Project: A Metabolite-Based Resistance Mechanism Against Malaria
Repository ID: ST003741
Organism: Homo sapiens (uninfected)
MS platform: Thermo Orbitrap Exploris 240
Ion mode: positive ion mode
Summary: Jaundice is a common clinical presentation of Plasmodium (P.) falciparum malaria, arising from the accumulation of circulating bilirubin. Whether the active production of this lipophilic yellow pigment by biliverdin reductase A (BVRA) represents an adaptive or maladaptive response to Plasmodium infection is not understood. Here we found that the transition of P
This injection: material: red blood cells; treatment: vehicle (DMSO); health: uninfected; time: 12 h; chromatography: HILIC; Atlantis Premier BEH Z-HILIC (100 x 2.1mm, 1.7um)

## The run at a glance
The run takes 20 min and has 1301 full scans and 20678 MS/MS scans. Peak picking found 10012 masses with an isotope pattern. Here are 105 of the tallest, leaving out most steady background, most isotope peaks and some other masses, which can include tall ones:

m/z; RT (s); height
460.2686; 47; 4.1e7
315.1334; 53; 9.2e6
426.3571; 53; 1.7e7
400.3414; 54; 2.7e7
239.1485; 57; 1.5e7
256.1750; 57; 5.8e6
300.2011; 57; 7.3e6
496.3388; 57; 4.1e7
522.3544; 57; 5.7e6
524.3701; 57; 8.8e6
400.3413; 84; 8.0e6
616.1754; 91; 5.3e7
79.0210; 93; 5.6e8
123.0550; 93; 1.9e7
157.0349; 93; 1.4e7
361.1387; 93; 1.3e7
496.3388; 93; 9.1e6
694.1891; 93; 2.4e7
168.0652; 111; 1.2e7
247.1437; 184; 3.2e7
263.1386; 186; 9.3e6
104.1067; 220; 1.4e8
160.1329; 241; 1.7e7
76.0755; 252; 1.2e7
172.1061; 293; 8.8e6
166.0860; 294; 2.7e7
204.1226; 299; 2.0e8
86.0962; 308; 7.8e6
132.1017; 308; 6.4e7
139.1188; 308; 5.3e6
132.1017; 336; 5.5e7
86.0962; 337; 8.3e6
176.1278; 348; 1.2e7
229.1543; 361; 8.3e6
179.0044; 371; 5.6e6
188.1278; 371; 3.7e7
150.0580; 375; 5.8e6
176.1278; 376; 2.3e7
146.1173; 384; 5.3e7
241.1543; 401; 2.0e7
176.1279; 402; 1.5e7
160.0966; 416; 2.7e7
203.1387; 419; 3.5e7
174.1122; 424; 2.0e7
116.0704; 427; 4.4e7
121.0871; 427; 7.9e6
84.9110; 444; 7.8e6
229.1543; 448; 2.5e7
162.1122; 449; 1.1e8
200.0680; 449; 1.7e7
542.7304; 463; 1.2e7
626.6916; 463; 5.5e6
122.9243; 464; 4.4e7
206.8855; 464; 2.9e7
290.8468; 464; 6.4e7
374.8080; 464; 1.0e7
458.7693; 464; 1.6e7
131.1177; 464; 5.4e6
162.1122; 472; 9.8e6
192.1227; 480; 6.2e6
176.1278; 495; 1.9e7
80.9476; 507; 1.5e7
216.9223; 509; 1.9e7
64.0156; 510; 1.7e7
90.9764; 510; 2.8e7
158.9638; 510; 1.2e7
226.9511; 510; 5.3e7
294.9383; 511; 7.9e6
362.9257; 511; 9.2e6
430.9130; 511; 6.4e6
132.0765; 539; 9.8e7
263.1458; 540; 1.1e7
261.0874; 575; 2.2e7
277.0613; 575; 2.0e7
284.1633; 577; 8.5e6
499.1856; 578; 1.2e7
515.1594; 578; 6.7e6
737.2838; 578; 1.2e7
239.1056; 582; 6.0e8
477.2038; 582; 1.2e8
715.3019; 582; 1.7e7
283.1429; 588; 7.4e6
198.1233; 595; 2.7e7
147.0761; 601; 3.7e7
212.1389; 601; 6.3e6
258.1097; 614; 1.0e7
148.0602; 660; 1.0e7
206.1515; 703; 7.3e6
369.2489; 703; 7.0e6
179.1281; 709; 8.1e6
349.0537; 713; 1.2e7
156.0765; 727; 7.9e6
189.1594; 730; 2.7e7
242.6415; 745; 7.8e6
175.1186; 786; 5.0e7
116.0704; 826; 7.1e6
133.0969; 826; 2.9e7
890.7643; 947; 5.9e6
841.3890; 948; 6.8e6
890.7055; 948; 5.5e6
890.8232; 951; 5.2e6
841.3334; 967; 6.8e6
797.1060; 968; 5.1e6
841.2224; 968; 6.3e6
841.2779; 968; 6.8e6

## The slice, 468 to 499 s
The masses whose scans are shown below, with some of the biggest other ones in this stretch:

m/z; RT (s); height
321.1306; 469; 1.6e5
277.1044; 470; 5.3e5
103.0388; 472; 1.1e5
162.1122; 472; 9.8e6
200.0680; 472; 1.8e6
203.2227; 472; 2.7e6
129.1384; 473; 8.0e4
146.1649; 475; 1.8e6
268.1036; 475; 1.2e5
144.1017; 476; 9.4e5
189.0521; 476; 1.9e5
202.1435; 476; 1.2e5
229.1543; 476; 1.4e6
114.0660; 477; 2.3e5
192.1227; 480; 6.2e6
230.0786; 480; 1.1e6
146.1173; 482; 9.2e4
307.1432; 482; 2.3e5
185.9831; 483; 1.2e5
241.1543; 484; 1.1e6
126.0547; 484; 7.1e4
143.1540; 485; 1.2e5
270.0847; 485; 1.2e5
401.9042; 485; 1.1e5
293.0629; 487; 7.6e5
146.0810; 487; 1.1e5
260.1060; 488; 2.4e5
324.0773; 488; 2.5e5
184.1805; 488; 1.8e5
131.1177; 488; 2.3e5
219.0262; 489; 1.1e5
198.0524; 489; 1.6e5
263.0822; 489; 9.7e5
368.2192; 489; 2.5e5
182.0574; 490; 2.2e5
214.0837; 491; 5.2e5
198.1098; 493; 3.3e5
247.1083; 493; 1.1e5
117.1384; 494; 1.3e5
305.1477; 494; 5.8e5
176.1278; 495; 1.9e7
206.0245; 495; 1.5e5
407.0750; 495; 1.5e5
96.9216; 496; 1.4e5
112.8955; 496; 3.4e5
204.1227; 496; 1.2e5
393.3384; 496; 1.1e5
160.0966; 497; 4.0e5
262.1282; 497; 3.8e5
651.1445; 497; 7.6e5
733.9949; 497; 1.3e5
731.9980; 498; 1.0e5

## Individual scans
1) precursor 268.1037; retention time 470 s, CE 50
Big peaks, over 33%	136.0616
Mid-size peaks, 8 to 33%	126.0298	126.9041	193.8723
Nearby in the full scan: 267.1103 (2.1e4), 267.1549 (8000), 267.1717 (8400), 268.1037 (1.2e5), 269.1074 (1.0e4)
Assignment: The ion is C10H14N5O4+. Estimated probability 0.90.
Ranked candidates for C10H13N5O4 [M+H]+:
2-(hydroxymethyl)-5-(2-imino-1H-purin-9-yl)oxolane-3,4-diol, N=c1nc2c(c[nH]1)ncn2C1OC(CO)C(O)C1O (22%)
Adenosine, Nc1ncnc2c1ncn2C1OC(CO)C(O)C1O (5%)
2-(6-aminopurin-9-yl)oxane-3,4,5-triol, Nc1ncnc2c1ncn2C1OCC(O)C(O)C1O (4%)
other (69%)
Peak assignments:
136.0616 C5H6N5+
126.0298 C4H4N3O2+

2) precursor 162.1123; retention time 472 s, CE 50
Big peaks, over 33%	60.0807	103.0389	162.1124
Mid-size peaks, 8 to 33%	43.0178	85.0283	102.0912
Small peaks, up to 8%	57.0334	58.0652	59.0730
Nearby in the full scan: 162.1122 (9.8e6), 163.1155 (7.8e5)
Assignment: The ion is C7H16NO3+. Estimated probability 1.00. Likely class: Organonitrogen compounds.
Peak assignments:
162.1124 C7H16NO3+ (precursor)
103.0389 C4H7O3+ loss of C3H9N
102.0912 C5H12NO+ loss of C2H4O2
85.0283 C4H5O2+
60.0807 C3H10N+
57.0334 C3H5O+
43.0178 C2H3O+

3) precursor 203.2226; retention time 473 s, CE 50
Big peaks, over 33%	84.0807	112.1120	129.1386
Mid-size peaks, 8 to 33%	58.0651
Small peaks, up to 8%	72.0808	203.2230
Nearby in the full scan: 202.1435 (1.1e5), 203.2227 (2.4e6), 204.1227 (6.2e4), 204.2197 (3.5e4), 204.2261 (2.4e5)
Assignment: Spermine, C10H26N4, [M+H]+, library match (level 2). SMILES NCCCNCCCCNCCCN. Belongs to Organic nitrogen compounds / Organonitrogen compounds.
Peak assignments:
203.2230 C10H27N4+ (precursor)
129.1386 C7H17N2+ from *CCCCNCCCN
84.0807 C5H10N+
72.0808 C4H10N+
58.0651 C3H8N+

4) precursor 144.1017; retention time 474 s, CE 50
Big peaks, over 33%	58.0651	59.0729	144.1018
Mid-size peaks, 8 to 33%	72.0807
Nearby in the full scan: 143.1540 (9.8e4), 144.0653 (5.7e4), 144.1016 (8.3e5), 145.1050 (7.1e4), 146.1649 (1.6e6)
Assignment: The ion is C7H14NO2+. Estimated probability 1.00.
Peak assignments:
144.1018 C7H14NO2+ (precursor)
72.0807 C4H10N+ loss of C3H4O2
58.0651 C3H8N+ loss of C4H6O2

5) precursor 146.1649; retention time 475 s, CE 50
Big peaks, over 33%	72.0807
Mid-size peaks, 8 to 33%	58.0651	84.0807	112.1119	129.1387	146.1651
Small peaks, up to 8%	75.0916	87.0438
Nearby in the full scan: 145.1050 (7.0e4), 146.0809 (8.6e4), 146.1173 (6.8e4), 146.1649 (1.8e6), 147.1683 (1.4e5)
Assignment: [M+H]+ of spermidine (C7H19N3); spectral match. NCCCCNCCCN. Class: Organic nitrogen compounds / Organonitrogen compounds.
Peak assignments:
146.1651 C7H20N3+ (precursor)
129.1387 C7H17N2+ loss of NH3
75.0916 C3H11N2+ loss of C4H9N
72.0807 C4H10N+ from *CCCCN
58.0651 C3H8N+ loss of C4H12N2

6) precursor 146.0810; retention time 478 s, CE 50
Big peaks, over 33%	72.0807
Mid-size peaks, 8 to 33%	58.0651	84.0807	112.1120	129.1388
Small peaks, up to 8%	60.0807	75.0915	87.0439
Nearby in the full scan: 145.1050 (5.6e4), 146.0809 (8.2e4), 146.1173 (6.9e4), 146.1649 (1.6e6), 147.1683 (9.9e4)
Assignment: Likely formula C6H11NO3 ([M+H]+, ion C6H12NO3+). Estimated probability 0.97. Likely class: Carboxylic acids and derivatives.
Peak assignments:
84.0807 C5H10N+ loss of CH2O3
72.0807 C4H10N+ loss of C2H2O3
58.0651 C3H8N+ loss of C3H4O3

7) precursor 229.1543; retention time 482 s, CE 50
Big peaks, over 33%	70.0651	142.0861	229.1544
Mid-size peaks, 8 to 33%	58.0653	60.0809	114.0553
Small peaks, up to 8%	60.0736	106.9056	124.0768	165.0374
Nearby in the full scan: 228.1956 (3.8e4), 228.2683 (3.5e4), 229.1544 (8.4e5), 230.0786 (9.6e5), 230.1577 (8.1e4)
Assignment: Tentatively Tmap, CC(C(=O)N1CCCC1C(=O)[O-])[N+](C)(C)C (C11H21N2O3, [M]+). Estimated probability 0.70. Likely class: Carboxylic acids and derivatives.
Ranked candidates for C11H20N2O3 [M]+:
Tmap, CC(C(=O)N1CCCC1C(=O)[O-])[N+](C)(C)C (70%)
other (30%)
Peak assignments:
229.1544 C11H21N2O3+ (precursor)
142.0861 C7H12NO2+ loss of C4H9NO
114.0553 C5H8NO2+
70.0651 C4H8N+
60.0809 C3H10N+
58.0653 C3H8N+

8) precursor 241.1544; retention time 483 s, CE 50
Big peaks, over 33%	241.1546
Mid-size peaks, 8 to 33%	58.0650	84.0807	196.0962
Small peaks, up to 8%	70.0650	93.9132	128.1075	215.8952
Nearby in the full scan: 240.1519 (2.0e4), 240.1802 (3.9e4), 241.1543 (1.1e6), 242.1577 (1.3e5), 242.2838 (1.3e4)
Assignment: The ion is C12H21N2O3+. Estimated probability 1.00. Likely class: Carboxylic acids and derivatives.
Peak assignments:
241.1546 C12H21N2O3+ (precursor)
196.0962 C10H14NO3+ loss of C2H7N
128.1075 C7H14NO+
84.0807 C5H10N+
70.0650 C4H8N+
58.0650 C3H8N+

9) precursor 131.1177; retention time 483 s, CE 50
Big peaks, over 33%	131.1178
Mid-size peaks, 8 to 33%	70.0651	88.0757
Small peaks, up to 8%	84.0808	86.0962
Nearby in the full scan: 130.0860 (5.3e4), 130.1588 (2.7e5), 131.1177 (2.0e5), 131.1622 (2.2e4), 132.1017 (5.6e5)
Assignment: Likely formula C6H14N2O ([M+H]+, ion C6H15N2O+). Estimated probability 0.87.
Ranked candidates for C6H14N2O [M+H]+:
1-Piperazineethanol, OCCN1CCNCC1 (13%)
other (87%)
Peak assignments:
131.1178 C6H15N2O+ (precursor)
88.0757 C4H10NO+ loss of C2H5N
86.0962 C5H12N+ loss of CH3NO
84.0808 C5H10N+ loss of CH5NO
70.0651 C4H8N+ loss of C2H7NO

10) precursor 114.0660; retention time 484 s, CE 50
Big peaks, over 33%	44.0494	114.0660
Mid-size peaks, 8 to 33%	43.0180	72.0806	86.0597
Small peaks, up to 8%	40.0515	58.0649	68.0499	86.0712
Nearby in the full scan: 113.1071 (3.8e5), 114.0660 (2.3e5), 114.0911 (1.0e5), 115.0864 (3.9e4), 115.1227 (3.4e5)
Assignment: [M+H]+ of C4H7N3O, probably Creatinine, CN1CC(=O)NC1=N. Estimated probability 0.87. Likely class: Carboxylic acids and derivatives.
Ranked candidates for C4H7N3O [M+H]+:
Creatinine, CN1CC(=O)NC1=N (87%)
other (13%)
Peak assignments:
114.0660 C4H8N3O+ (precursor)
86.0712 C3H8N3+ loss of CO
58.0649 C3H8N+ loss of CN2O
44.0494 C2H6N+ loss of C2H2N2O
43.0180 C2H3O+ loss of C2H5N3

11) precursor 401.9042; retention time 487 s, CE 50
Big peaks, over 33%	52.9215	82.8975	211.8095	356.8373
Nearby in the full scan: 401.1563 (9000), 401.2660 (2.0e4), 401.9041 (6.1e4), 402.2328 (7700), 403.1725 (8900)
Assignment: Reads as inorganic or metal-containing ion. Estimated probability 0.65.

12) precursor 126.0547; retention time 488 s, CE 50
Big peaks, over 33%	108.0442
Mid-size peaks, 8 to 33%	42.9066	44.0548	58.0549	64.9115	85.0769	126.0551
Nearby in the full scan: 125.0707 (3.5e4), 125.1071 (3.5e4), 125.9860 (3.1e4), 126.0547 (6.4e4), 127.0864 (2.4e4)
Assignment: The ion is C6H8NO2+. Estimated probability 0.93.
Peak assignments:
126.0551 C6H8NO2+ (precursor)
108.0442 C6H6NO+ loss of H2O

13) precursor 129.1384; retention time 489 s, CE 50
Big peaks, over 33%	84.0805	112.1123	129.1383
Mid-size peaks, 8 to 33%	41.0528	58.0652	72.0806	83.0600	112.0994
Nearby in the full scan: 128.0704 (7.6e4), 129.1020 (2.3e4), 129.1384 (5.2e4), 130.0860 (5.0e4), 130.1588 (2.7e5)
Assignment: This mass peaks at the same time as that of scan 3, which has this ion among its fragments, so it may be a piece formed before the scan. Without that clue: The ion is C7H17N2+. May be an in-source fragment. Estimated probability 1.00.
Peak assignments:
129.1383 C7H17N2+ (precursor)
112.1123 C7H14N+ loss of NH3
84.0805 C5H10N+ loss of C2H7N
72.0806 C4H10N+ loss of C3H7N
58.0652 C3H8N+ loss of C4H9N

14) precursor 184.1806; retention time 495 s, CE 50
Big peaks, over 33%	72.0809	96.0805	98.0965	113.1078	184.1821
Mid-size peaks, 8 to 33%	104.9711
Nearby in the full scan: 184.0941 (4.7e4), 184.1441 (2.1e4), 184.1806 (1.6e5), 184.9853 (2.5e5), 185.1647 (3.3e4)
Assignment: Likely formula C10H21N3 ([M+H]+, ion C10H22N3+). Estimated probability 0.91.
Ranked candidates for C10H21N3 [M+H]+:
N'-(3,4,5,6-tetrahydro-2H-azepin-7-yl)butane-1,4-diamine, NCCCCNC1=NCCCCC1 (18%)
other (82%)
Peak assignments:
184.1821 C10H22N3+ (precursor)
113.1078 C6H13N2+ loss of C4H9N
98.0965 C6H12N+ loss of C4H10N2
96.0805 C6H10N+ loss of C4H12N2
72.0809 C4H10N+

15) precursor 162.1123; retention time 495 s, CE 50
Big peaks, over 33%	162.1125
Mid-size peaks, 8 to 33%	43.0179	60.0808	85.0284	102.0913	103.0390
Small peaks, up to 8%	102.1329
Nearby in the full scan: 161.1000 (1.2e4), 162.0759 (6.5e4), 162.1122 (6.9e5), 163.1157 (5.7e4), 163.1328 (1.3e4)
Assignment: The ion is C7H16NO3+. Estimated probability 1.00. Likely class: Organonitrogen compounds.
Peak assignments:
162.1125 C7H16NO3+ (precursor)
103.0390 C4H7O3+ loss of C3H9N
102.0913 C5H12NO+ loss of C2H4O2
85.0284 C4H5O2+
60.0808 C3H10N+
43.0179 C2H3O+

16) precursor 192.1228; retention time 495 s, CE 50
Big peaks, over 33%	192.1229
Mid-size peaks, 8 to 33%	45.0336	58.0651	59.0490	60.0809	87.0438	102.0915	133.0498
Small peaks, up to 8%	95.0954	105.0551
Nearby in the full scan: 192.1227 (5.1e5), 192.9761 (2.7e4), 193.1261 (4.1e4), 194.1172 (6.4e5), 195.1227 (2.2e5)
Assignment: The ion is C8H18NO4+. Estimated probability 1.00.
Peak assignments:
192.1229 C8H18NO4+ (precursor)
133.0498 C5H9O4+ loss of C3H9N
105.0551 C4H9O3+ loss of C4H9NO
102.0915 C5H12NO+ loss of C3H6O3
87.0438 C4H7O2+
60.0809 C3H10N+
59.0490 C3H7O+
58.0651 C3H8N+
45.0336 C2H5O+

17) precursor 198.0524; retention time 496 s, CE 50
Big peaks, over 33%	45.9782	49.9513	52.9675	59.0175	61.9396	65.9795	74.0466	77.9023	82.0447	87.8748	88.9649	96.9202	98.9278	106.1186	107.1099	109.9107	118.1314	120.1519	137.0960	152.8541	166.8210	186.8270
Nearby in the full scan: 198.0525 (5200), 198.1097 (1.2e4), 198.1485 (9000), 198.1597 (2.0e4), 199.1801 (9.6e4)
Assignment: The ion is C7H13KNO3+. This ion alone may not settle the call. Much of the strong signal is not assigned to this ion. The spectrum may be mixed.

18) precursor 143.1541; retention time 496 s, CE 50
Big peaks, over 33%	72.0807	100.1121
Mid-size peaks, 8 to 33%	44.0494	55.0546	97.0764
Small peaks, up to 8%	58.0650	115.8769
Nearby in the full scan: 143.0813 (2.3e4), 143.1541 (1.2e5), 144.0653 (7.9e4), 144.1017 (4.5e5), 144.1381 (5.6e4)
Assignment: The ion is C8H19N2+. Estimated probability 0.98.
Peak assignments:
100.1121 C6H14N+ loss of C2H5N
72.0807 C4H10N+ loss of C4H9N
58.0650 C3H8N+ loss of C5H11N
55.0546 C4H7+ loss of C4H12N2
44.0494 C2H6N+ loss of C6H13N

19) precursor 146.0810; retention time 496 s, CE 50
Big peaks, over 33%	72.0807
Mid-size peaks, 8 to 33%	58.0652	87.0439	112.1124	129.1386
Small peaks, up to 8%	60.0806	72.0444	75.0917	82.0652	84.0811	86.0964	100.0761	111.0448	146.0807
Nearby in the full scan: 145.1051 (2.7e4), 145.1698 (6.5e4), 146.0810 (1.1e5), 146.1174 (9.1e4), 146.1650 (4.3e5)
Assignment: Likely formula C6H11NO3 ([M+H]+, ion C6H12NO3+). Estimated probability 0.95. Likely class: Carboxylic acids and derivatives.
Peak assignments:
146.0807 C6H12NO3+ (precursor)
111.0448 C6H7O2+ loss of H2O + NH3
100.0761 C5H10NO+ loss of CH2O2
87.0439 C4H7O2+ loss of C2H5NO
84.0811 C5H10N+ loss of CH2O3
82.0652 C5H8N+ loss of CH2O2 + H2O
72.0807 C4H10N+ loss of C2H2O3
72.0444 C3H6NO+ loss of C3H6O2
60.0806 C3H10N+ loss of C3H2O3
58.0652 C3H8N+ loss of C3H4O3

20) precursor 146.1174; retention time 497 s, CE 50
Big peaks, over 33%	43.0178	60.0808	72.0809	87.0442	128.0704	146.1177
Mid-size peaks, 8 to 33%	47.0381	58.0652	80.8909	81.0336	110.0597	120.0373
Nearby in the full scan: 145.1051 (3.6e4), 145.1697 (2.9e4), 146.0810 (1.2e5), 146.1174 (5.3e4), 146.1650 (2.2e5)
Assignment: The ion is C7H16NO2+. Estimated probability 1.00.
Peak assignments:
146.1177 C7H16NO2+ (precursor)
87.0442 C4H7O2+ loss of C3H9N
72.0809 C4H10N+ loss of C3H6O2
60.0808 C3H10N+ loss of C4H6O2
58.0652 C3H8N+ loss of C4H8O2
43.0178 C2H3O+

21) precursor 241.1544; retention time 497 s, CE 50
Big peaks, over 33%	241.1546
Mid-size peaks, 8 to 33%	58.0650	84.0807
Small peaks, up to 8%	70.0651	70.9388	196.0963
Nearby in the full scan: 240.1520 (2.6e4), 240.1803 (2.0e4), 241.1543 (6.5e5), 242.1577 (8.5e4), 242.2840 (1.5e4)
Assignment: The ion is C12H21N2O3+. Estimated probability 0.99.
Peak assignments:
241.1546 C12H21N2O3+ (precursor)
196.0963 C10H14NO3+ loss of C2H7N
84.0807 C5H10N+
70.0651 C4H8N+
58.0650 C3H8N+

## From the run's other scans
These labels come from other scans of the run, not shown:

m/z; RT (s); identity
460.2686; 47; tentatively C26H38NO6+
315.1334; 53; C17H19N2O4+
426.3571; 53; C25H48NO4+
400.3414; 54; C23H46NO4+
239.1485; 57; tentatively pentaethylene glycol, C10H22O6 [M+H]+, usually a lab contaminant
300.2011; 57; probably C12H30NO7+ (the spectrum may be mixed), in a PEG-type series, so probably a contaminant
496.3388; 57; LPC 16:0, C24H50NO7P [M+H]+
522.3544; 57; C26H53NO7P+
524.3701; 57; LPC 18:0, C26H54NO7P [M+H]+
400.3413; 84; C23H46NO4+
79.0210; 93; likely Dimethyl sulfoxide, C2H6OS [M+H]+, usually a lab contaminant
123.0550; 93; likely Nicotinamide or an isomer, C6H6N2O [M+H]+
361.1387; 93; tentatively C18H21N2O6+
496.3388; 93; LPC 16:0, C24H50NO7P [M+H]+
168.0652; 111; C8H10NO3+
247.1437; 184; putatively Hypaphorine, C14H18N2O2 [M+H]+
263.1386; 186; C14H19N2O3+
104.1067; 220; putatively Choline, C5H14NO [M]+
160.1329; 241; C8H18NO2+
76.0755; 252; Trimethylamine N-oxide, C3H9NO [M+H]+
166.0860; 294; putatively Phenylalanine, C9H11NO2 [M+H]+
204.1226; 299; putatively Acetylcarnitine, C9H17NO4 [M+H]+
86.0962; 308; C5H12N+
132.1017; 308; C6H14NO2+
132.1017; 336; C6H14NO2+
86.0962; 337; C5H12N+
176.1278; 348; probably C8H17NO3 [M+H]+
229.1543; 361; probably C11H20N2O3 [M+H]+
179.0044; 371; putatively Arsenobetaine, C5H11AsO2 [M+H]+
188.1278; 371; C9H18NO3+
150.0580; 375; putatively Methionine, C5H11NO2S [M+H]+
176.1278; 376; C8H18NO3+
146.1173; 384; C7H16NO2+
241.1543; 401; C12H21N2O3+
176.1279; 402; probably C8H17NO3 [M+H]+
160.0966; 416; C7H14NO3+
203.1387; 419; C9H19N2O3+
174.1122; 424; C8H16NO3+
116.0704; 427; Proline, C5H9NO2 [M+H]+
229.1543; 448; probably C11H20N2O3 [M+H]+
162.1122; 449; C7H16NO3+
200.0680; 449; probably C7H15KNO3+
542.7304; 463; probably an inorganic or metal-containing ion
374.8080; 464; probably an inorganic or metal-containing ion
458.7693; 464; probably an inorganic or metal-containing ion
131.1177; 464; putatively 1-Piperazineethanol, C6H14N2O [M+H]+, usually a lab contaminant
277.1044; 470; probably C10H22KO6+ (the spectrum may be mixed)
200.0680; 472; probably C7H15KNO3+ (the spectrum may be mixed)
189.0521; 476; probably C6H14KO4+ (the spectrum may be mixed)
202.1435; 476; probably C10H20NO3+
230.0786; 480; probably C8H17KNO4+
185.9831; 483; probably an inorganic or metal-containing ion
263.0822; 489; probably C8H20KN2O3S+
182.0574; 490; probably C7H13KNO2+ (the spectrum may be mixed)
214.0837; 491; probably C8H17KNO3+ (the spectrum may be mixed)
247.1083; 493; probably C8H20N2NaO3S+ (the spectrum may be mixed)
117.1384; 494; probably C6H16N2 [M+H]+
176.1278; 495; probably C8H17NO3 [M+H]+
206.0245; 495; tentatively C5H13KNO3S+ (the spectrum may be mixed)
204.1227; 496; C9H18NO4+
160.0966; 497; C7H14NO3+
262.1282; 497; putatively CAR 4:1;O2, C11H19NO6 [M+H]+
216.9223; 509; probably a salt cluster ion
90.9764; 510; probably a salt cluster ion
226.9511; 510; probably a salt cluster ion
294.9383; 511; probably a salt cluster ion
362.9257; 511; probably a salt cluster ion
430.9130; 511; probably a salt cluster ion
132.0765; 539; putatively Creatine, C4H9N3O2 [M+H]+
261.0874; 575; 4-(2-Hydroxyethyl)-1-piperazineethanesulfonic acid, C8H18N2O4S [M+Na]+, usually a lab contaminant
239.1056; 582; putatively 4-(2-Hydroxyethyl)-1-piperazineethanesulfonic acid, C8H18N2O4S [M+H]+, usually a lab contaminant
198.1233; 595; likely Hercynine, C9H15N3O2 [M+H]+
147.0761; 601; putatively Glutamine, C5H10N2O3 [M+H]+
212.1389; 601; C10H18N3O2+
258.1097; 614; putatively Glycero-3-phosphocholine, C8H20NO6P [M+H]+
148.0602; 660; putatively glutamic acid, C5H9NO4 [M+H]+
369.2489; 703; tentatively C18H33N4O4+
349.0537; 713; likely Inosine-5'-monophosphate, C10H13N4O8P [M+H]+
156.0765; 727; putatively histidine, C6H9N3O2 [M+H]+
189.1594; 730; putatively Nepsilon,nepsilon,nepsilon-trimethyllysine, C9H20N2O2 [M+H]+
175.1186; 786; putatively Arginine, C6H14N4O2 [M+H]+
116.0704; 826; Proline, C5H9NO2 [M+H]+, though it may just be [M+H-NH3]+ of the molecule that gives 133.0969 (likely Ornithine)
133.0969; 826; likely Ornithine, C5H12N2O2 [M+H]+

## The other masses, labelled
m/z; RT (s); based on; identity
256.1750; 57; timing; probably [M+NH4]+ of the molecule that gives 239.1485 (tentatively pentaethylene glycol), usually a lab contaminant
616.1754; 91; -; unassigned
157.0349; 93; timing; probably [2M+H]+ of the molecule that gives 79.0210 (likely Dimethyl sulfoxide), usually a lab contaminant
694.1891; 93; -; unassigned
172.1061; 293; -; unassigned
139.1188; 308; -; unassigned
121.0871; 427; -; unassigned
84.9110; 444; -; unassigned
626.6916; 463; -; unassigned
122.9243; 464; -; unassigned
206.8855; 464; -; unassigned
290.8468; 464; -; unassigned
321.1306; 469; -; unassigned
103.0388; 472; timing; probably an in-source fragment of the molecule that gives 162.1122 (C7H16NO3+)
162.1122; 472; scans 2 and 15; C7H16NO3+
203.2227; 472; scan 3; putatively Spermine, C10H26N4 [M+H]+
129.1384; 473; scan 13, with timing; C7H17N2+, probably an in-source fragment of the molecule that gives 203.2227 (putatively Spermine)
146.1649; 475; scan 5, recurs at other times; putatively spermidine, C7H19N3 [M+H]+ (perhaps background, or a peak's tail)
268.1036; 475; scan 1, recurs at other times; C10H14N5O4+ (perhaps background, or a peak's tail)
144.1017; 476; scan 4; C7H14NO2+
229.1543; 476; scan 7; tentatively Tmap, C11H21N2O3 [M]+
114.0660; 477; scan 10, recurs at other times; likely Creatinine, C4H7N3O [M+H]+ (perhaps background, or a peak's tail)
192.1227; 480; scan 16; C8H18NO4+
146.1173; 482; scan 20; C7H16NO2+
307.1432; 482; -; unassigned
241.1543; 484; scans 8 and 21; C12H21N2O3+
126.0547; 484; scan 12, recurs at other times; C6H8NO2+ (perhaps background, or a peak's tail)
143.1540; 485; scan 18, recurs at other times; C8H19N2+ (perhaps background, or a peak's tail)
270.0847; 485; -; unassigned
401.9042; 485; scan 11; probably an inorganic or metal-containing ion
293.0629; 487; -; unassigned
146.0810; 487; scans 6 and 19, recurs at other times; probably C6H11NO3 [M+H]+ (perhaps background, or a peak's tail)
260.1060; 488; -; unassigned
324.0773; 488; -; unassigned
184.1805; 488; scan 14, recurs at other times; probably C10H21N3 [M+H]+ (perhaps background, or a peak's tail)
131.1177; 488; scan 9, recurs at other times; probably C6H14N2O [M+H]+ (perhaps background, or a peak's tail)
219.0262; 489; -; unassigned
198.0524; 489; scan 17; probably C7H13KNO3+ (the spectrum may be mixed)
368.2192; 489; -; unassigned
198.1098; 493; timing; probably [M+Na]+ of the molecule that gives 176.1278 (C8H17NO3)
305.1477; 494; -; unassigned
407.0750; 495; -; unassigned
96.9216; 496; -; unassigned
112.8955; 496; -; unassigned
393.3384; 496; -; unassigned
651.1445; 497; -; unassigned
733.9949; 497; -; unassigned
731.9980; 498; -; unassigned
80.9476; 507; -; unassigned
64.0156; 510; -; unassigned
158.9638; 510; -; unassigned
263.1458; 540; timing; probably [2M+H]+ of the molecule that gives 132.0765 (putatively Creatine)
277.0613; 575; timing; probably [M+K]+ of the molecule that gives 261.0874 (C8H18N2O4S), usually a lab contaminant
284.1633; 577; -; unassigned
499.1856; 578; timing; probably [2M+Na]+ of the molecule that gives 261.0874 (C8H18N2O4S), usually a lab contaminant
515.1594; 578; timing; probably [2M+K]+ of the molecule that gives 261.0874 (C8H18N2O4S), usually a lab contaminant
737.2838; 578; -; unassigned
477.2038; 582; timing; probably [2M+H]+ of the molecule that gives 239.1056 (C8H18N2O4S), usually a lab contaminant
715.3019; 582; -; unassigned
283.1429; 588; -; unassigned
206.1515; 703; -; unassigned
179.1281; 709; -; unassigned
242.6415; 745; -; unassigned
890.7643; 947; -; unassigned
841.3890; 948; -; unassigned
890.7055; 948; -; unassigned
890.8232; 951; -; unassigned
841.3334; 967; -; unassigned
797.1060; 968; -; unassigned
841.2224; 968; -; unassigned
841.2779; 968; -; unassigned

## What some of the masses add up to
- At 57 s, 2 masses probably come from one molecule, tentatively pentaethylene glycol (C10H22O6), usually a lab contaminant: 239.1485 [M+H]+ and 256.1750 [M+NH4]+.
- At 93 s, 2 masses probably come from one molecule, likely Dimethyl sulfoxide (C2H6OS), usually a lab contaminant: 79.0210 [M+H]+ and 157.0349 [2M+H]+.
- At 472 s, 2 masses probably come from one molecule, putatively Spermine (C10H26N4): 203.2227 [M+H]+ and 129.1384 fragment.
- At 495 s, 2 masses probably come from one molecule, C8H17NO3: 176.1278 [M+H]+ and 198.1098 [M+Na]+.
- At 539 s, 2 masses probably come from one molecule, putatively Creatine (C4H9N3O2): 132.0765 [M+H]+ and 263.1458 [2M+H]+.
- At 575 s, 4 masses probably come from one molecule, 4-(2-Hydroxyethyl)-1-piperazineethanesulfonic acid (C8H18N2O4S), usually a lab contaminant: 261.0874 [M+Na]+, 277.0613 [M+K]+, 499.1856 [2M+Na]+ and 515.1594 [2M+K]+.
- At 582 s, 2 masses probably come from one molecule, putatively 4-(2-Hydroxyethyl)-1-piperazineethanesulfonic acid (C8H18N2O4S), usually a lab contaminant: 239.1056 [M+H]+ and 477.2038 [2M+H]+.